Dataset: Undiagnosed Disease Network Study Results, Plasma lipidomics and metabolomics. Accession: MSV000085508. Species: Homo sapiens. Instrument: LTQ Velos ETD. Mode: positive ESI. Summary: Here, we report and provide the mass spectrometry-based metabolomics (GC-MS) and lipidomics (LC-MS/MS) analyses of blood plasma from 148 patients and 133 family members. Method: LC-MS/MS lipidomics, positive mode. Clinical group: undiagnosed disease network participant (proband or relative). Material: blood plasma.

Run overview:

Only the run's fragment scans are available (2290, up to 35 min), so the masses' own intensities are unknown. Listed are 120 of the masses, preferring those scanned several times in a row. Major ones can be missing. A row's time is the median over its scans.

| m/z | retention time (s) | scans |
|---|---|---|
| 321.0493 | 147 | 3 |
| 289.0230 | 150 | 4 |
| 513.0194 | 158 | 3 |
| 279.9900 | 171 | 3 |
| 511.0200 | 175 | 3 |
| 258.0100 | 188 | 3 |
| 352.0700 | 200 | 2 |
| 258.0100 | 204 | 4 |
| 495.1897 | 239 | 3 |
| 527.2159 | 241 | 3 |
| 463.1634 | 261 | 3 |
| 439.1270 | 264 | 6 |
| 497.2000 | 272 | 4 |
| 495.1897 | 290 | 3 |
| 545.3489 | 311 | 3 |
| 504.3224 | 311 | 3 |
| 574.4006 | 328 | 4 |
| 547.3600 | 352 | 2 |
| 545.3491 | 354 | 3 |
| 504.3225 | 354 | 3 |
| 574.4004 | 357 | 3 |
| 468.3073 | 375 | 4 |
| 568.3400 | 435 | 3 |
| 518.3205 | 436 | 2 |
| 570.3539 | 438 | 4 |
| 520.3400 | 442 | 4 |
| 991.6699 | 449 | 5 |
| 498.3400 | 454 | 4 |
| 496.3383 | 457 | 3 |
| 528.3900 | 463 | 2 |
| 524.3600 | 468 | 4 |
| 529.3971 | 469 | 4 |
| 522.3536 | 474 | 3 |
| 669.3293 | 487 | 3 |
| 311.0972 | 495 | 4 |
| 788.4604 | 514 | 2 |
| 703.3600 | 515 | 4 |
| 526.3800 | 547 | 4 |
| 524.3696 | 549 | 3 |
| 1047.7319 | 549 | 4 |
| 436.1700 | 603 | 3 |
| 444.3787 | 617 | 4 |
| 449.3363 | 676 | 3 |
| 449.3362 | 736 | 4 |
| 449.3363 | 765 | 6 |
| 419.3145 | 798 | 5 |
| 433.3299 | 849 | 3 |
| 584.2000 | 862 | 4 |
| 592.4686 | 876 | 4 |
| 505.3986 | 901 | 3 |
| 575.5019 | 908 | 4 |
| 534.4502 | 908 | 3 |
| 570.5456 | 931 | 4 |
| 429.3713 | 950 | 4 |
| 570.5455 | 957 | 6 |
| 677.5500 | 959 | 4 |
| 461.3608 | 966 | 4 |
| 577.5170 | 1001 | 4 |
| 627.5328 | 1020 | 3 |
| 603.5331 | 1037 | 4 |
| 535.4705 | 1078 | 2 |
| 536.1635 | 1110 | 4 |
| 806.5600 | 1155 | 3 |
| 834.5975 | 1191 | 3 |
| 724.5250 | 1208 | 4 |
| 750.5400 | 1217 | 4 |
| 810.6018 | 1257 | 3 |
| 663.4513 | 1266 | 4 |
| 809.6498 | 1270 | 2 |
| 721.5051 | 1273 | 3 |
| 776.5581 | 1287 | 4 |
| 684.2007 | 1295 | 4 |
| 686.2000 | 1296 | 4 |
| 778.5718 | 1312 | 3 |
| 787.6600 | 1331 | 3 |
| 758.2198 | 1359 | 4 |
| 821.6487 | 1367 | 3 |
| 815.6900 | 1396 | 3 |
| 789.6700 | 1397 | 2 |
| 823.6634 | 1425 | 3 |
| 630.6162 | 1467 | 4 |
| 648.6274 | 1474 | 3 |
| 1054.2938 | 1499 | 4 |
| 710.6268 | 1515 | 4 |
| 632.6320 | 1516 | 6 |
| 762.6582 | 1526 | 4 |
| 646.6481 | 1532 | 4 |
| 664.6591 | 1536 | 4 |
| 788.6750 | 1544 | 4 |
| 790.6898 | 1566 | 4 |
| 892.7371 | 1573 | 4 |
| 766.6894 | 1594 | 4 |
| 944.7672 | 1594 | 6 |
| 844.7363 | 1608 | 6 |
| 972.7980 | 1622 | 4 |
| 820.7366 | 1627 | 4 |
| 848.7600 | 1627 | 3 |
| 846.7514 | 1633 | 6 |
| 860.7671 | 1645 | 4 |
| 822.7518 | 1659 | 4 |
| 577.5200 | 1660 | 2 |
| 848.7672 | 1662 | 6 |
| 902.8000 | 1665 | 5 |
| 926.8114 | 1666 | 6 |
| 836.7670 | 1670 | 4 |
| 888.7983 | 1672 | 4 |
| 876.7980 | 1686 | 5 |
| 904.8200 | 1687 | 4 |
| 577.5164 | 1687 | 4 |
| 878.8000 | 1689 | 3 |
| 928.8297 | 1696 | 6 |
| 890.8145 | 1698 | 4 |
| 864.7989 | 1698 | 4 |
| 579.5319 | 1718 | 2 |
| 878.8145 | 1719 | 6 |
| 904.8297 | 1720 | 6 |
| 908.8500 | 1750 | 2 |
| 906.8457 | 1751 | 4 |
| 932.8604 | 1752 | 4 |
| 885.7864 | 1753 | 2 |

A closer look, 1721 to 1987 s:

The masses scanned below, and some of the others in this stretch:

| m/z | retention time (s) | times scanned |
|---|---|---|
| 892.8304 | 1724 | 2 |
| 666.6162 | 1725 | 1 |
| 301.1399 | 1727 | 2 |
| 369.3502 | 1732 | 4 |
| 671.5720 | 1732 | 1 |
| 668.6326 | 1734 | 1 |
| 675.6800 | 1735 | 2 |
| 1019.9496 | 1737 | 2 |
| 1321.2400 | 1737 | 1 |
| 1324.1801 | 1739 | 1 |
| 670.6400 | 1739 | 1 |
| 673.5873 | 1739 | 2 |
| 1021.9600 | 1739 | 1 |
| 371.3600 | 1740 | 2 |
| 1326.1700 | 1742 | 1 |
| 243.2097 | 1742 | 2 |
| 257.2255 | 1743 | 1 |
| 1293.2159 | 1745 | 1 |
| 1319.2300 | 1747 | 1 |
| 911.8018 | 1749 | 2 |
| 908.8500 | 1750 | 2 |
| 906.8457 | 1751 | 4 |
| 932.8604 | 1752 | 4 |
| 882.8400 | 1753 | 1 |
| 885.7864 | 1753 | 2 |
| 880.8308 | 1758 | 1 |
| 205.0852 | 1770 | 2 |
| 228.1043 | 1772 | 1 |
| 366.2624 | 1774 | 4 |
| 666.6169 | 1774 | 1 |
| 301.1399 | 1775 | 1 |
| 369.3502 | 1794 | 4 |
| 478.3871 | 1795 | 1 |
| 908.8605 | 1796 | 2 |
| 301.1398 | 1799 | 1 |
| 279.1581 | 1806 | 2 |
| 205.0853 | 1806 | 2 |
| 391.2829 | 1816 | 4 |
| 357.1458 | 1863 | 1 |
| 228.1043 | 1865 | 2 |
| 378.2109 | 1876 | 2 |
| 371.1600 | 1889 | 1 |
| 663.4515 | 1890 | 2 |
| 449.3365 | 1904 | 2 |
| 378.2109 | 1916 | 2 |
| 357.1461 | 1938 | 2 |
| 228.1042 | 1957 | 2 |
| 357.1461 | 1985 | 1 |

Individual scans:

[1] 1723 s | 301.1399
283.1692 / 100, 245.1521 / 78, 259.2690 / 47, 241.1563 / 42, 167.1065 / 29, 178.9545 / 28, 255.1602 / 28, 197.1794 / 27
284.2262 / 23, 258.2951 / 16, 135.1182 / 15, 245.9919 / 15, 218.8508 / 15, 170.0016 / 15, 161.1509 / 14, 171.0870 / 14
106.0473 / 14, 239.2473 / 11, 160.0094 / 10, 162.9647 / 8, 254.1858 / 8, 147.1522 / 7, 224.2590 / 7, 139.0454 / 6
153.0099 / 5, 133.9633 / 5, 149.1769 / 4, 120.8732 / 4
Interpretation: The ion is C16H22NaO4+. This scan alone may not settle the call.

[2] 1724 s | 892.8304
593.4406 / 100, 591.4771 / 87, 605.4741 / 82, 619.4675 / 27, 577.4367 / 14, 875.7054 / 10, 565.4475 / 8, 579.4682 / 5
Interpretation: Best ion formula, uncertain: C56H110NO6+. This scan alone may not settle the call. Much of the strong signal is not assigned to this ion.

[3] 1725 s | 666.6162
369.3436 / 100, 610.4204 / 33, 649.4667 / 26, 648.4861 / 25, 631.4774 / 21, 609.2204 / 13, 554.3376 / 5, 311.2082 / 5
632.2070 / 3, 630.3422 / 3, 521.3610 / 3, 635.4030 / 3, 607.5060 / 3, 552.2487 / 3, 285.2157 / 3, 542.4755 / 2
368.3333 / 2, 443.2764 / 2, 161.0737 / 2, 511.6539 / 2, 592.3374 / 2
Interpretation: Best ion formula, uncertain: C45H80NO2+. Much of the strong signal is not assigned to this ion.

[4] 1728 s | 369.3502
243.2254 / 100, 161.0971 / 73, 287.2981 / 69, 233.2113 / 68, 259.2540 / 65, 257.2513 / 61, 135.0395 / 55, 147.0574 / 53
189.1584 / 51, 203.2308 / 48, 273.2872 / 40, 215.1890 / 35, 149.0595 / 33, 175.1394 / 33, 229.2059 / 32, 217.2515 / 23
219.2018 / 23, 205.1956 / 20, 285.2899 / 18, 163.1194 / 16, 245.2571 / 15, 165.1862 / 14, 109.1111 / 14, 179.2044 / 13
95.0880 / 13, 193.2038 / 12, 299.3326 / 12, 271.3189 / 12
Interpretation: Best ion formula, uncertain: C27H45+. This scan alone may not settle the call. Much of the strong signal is not assigned to this ion.

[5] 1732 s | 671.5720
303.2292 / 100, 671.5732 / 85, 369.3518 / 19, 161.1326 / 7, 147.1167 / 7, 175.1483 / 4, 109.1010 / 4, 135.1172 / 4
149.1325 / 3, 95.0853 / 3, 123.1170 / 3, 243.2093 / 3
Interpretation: A weak lead: CE 18:2, C45H76O2, [M+Na]+.
Fragment ions: 147.1167 = C11H15+; 161.1326 = C12H17+; 303.2292 = C18H32NaO2+; 369.3518 = C27H45+; 671.5732 = precursor

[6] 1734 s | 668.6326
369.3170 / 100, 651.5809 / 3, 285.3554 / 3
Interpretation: The ion is C45H82NO2+. This scan alone may not settle the call.

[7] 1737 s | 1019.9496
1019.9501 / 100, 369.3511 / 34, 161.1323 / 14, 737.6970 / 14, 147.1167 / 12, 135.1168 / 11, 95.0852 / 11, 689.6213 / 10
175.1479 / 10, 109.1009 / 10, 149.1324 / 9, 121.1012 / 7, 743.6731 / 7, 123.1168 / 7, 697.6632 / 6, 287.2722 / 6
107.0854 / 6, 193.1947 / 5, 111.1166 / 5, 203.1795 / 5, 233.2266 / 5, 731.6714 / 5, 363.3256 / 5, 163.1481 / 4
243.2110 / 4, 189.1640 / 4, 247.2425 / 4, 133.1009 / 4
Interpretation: Best ion formula, uncertain: C72H123O2+. This scan alone may not settle the call.
Fragment ions: 95.0852 = C7H11+; 107.0854 = C8H11+; 109.1009 = C8H13+; 111.1166 = C8H15+; 121.1012 = C9H13+; 123.1168 = C9H15+; 133.1009 = C10H13+; 135.1168 = C10H15+; 147.1167 = C11H15+; 149.1324 = C11H17+; 161.1323 = C12H17+; 163.1481 = C12H19+; 175.1479 = C13H19+; 189.1640 = C14H21+; 193.1947 = C14H25+; 203.1795 = C15H23+; 233.2266 = C17H29+; 243.2110 = C18H27+; 247.2425 = C18H31+; 287.2722 = C21H35+; 363.3256 = C24H43O2+; 369.3511 = C27H45+; 689.6213 = C48H81O2+; 697.6632 = C51H85+; 731.6714 = C51H87O2+; 737.6970 = C54H89+; 1019.9501 = precursor
Possible structures for C72H122O2 [M+H]+ (probability): CC(C)CCCC(C)C1CCC2C3CC=C4CC(CCCCCCCCC=CCCCCCCCC(=O)OC5CCC6(C)C(=CCC7C6CCC6(C)C(C(C)CCCC(C)C)CCC76)C5)CCC4(C)C3CCC12C: 0.25; none of these: 0.75

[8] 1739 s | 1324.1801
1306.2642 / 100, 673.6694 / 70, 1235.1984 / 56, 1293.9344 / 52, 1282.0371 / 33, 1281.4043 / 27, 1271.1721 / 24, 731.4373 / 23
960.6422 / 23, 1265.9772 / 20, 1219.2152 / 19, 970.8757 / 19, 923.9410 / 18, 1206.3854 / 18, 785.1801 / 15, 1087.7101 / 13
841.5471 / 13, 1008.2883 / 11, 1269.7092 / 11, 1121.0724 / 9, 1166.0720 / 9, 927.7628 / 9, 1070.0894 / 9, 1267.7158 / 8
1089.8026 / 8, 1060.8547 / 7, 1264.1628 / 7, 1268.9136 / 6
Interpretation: Best ion formula, uncertain: C90H156NaO4+. Another ion of the same compound would help confirm this.

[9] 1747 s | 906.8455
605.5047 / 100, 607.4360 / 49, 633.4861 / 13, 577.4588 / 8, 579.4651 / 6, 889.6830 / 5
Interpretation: The ion is C57H112NO6+. This scan alone may not settle the call. Much of the strong signal is not assigned to this ion.

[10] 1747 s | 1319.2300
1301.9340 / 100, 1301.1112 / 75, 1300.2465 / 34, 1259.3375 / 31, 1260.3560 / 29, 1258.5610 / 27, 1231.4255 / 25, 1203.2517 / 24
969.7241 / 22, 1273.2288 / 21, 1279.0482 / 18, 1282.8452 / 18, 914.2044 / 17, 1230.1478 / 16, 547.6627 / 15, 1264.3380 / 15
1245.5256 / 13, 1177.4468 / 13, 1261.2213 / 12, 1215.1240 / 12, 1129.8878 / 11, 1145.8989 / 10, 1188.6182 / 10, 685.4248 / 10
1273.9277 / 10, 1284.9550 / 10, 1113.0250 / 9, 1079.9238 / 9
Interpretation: Best ion formula, uncertain: C90H160NO4+. Another ion of the same compound would help confirm this.

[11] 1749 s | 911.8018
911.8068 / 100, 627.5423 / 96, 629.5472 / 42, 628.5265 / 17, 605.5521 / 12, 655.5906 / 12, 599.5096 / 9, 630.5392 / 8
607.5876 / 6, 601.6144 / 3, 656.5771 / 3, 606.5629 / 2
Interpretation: The ion is C57H108NaO6+. This scan alone may not settle the call.

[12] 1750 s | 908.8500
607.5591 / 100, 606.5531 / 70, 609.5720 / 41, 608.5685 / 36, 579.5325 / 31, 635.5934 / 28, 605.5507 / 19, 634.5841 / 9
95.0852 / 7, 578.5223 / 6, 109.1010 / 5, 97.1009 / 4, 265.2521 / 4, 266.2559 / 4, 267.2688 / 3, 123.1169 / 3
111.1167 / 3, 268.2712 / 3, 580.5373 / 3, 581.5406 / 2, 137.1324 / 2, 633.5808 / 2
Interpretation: Best ion formula, uncertain: C57H112NO6+. The selected precursor is its M+2 isotope peak.

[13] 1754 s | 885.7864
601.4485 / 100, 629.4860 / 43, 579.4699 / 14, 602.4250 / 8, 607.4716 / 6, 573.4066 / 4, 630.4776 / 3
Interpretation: The ion is C55H106NaO6+. This scan alone may not settle the call. Much of the strong signal is not assigned to this ion.

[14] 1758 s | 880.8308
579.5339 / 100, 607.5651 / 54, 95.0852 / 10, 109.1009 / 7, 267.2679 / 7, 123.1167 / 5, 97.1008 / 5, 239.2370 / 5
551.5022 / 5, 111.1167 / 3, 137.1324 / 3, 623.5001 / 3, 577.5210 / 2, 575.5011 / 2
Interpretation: Level 3: TG 52:0 | C55H106O6 | [M+NH4]+. Sum composition; the individual chains are not resolved.
Fragment ions: 95.0852 = C7H11+; 97.1008 = C7H13+; 109.1009 = C8H13+; 123.1167 = C9H15+; 239.2370 = C16H31O+; 267.2679 = C18H35O+; 551.5022 = C35H67O4+; 579.5339 = C37H71O4+; 607.5651 = C39H75O4+

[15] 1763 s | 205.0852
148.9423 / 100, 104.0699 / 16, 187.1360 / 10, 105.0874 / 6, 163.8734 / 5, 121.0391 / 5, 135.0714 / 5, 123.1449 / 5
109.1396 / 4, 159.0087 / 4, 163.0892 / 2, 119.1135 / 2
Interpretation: Best ion formula, uncertain: C12H13O3+. This scan alone may not settle the call. Much of the strong signal is not assigned to this ion.

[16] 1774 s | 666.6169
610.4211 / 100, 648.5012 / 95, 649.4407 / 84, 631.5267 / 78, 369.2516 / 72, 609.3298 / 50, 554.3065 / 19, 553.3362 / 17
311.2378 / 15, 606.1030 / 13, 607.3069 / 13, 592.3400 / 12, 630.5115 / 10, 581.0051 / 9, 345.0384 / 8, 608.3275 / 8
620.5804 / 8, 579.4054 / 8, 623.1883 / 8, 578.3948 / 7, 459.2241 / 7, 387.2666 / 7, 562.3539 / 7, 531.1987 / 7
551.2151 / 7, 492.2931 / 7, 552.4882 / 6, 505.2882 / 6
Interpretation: Best ion formula, uncertain: C45H80NO2+. This scan alone may not settle the call. Much of the strong signal is not assigned to this ion.

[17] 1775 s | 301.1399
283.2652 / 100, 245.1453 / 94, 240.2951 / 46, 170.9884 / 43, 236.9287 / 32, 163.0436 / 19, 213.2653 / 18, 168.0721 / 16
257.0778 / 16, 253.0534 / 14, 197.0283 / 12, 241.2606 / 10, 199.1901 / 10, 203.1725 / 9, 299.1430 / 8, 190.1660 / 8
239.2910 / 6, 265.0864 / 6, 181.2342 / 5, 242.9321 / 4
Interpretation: Best ion formula, uncertain: C16H22NaO4+. This scan alone may not settle the call.

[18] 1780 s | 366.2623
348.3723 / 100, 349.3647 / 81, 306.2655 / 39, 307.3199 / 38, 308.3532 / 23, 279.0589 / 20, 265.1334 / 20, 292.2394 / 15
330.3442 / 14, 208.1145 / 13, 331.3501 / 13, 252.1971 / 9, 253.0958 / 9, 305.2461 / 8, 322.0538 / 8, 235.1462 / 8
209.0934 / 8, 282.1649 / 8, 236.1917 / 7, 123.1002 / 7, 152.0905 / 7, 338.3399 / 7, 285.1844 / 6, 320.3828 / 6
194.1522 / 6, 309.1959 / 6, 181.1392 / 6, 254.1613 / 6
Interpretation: Best ion formula, uncertain: C21H36NO4+. This scan alone may not settle the call. Much of the strong signal is not assigned to this ion.

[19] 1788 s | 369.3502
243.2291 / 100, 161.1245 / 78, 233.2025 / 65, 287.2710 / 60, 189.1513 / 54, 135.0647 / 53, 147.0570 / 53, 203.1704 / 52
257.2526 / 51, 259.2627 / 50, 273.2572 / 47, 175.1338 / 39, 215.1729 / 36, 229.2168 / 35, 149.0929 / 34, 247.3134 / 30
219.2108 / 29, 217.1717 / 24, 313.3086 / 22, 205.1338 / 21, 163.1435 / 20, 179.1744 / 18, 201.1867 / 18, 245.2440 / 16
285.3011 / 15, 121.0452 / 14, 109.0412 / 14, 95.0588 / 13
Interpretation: The ion is C27H45+. This scan alone may not settle the call. Much of the strong signal is not assigned to this ion.

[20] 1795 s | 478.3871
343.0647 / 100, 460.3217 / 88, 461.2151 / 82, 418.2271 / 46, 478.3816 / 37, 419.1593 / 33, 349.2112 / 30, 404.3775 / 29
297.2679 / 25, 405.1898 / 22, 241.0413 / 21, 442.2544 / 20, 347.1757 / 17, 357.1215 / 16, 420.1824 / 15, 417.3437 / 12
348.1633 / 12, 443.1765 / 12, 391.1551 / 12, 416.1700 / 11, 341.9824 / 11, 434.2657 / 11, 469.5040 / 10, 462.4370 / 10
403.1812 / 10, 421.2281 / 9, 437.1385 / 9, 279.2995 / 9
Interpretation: Best ion formula, uncertain: C29H52NO4+. This scan alone may not settle the call. Much of the strong signal is not assigned to this ion.

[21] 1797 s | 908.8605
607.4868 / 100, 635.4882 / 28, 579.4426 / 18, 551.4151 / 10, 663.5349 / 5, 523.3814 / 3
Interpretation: The ion is C57H114NO6+. This scan alone may not settle the call. Much of the strong signal is not assigned to this ion.

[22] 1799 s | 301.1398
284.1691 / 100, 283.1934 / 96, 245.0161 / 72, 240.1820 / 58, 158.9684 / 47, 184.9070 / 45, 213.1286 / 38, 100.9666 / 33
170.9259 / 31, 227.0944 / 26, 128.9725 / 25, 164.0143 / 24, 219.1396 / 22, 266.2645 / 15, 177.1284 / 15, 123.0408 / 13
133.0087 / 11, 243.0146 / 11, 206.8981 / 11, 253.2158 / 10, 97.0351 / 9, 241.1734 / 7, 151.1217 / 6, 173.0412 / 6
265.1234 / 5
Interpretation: Best ion formula, uncertain: C16H22NaO4+. This scan alone may not settle the call.

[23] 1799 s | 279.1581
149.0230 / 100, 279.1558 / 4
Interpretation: Ion C16H23O4+, likely [M+H]+ of C16H22O4; structure open. Likely class: Benzene and substituted derivatives.
Fragment ions: 149.0230 = C8H5O3+; 279.1558 = precursor
Possible structures for C16H22O4 [M+H]+ (probability): Dibutyl phthalate, CCCCOC(=O)c1ccccc1C(=O)OCCCC: 0.27; Diisobutyl phthalate, CC(C)COC(=O)c1ccccc1C(=O)OCC(C)C: 0.07; Octyl hydrogen phthalate, CCCCCCCCOC(=O)c1ccccc1C(=O)O: 0.07; none of these: 0.59

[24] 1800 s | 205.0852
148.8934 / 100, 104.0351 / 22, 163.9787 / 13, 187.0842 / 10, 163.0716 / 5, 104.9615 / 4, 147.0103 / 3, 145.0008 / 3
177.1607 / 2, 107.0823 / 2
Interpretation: Best ion formula, uncertain: C12H13O3+. This scan alone may not settle the call. Much of the strong signal is not assigned to this ion.

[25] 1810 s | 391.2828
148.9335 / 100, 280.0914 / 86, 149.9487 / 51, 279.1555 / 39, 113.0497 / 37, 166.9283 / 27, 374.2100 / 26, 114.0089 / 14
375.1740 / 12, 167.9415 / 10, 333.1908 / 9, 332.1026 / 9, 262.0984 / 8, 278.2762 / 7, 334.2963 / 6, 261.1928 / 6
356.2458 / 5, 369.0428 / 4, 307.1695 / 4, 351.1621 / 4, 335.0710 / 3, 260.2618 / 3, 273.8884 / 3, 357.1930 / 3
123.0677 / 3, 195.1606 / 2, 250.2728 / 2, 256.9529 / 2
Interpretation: Best ion formula, uncertain: C24H39O4+. This scan alone may not settle the call. Much of the strong signal is not assigned to this ion.

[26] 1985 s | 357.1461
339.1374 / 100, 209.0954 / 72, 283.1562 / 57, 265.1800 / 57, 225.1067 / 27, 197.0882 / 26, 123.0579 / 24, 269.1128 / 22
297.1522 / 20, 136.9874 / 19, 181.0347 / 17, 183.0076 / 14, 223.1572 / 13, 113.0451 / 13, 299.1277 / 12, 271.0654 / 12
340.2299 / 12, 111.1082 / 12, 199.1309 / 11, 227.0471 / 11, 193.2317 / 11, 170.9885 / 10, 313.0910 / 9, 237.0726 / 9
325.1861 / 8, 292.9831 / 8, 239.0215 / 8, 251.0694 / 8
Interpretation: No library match. No confident formula. Losses from the precursor: H2O to 339.1374.

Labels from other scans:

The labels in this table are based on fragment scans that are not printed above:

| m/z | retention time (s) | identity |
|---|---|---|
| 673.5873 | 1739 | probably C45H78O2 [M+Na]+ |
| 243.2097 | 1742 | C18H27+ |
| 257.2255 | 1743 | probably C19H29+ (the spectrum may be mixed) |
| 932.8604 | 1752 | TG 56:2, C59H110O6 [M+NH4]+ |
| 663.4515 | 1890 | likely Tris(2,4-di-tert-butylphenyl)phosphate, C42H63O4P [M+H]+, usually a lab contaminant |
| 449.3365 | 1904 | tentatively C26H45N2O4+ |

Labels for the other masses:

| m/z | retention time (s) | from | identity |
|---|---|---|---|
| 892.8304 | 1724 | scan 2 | tentatively C56H110NO6+ (the spectrum may be mixed) |
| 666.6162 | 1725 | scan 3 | tentatively C45H80NO2+ (the spectrum may be mixed) |
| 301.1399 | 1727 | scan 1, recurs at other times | probably C16H22NaO4+ (perhaps background, or a peak's tail) |
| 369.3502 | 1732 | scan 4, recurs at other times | tentatively C27H45+ (the spectrum may be mixed) (perhaps background, or a peak's tail) |
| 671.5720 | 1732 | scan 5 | tentatively CE 18:2, C45H76O2 [M+Na]+ |
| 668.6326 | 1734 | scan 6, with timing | probably [M+NH4]+ of the molecule that gives 673.5873 (C45H78O2) |
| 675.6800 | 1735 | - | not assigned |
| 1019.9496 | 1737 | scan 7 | tentatively C72H123O2+ |
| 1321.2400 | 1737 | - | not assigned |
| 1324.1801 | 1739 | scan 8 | tentatively C90H156NaO4+ |
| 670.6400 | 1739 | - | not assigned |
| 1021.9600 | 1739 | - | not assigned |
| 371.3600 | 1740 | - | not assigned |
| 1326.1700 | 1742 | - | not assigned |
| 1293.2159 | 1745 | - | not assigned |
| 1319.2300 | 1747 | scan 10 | tentatively C90H160NO4+ |
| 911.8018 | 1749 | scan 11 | probably C57H108NaO6+ |
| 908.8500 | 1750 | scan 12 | perhaps an isotope peak of C57H112NO6+ |
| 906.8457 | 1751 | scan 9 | probably C57H112NO6+ (the spectrum may be mixed) |
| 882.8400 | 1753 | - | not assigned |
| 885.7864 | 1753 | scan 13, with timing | probably [M+Na]+ of the molecule that gives 880.8308 (TG 52:0) |
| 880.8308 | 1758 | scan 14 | TG 52:0, C55H106O6 [M+NH4]+ |
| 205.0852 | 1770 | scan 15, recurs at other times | tentatively C12H13O3+ (the spectrum may be mixed) (perhaps background, or a peak's tail) |
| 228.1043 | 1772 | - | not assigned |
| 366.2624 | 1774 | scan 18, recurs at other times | tentatively C21H36NO4+ (the spectrum may be mixed) (perhaps background, or a peak's tail) |
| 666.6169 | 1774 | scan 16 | tentatively C45H80NO2+ (the spectrum may be mixed) |
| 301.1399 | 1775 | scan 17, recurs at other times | tentatively C16H22NaO4+ (perhaps background, or a peak's tail) |
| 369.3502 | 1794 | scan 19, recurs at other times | probably C27H45+ (the spectrum may be mixed) (perhaps background, or a peak's tail) |
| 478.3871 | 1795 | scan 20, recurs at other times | tentatively C29H52NO4+ (the spectrum may be mixed) (perhaps background, or a peak's tail) |
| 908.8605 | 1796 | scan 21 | probably C57H114NO6+ (the spectrum may be mixed) |
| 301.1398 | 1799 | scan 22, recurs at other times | tentatively C16H22NaO4+ (perhaps background, or a peak's tail) |
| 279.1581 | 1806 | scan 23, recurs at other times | probably C16H22O4 [M+H]+ (perhaps background, or a peak's tail) |
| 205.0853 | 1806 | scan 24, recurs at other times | tentatively C12H13O3+ (the spectrum may be mixed) (perhaps background, or a peak's tail) |
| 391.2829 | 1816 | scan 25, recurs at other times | tentatively C24H39O4+ (the spectrum may be mixed) (perhaps background, or a peak's tail) |
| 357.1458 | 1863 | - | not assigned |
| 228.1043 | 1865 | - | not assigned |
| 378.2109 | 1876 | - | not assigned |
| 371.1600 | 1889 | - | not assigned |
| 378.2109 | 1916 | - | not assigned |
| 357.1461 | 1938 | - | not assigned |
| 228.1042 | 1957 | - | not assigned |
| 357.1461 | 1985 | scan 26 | not assigned |

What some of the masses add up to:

- At 1739 s, 2 masses probably come from one molecule, C45H78O2: 673.5873 [M+Na]+ and 668.6326 [M+NH4]+.
- At 1758 s, 2 masses probably come from one molecule, TG 52:0 (C55H106O6): 880.8308 [M+NH4]+ and 885.7864 [M+Na]+.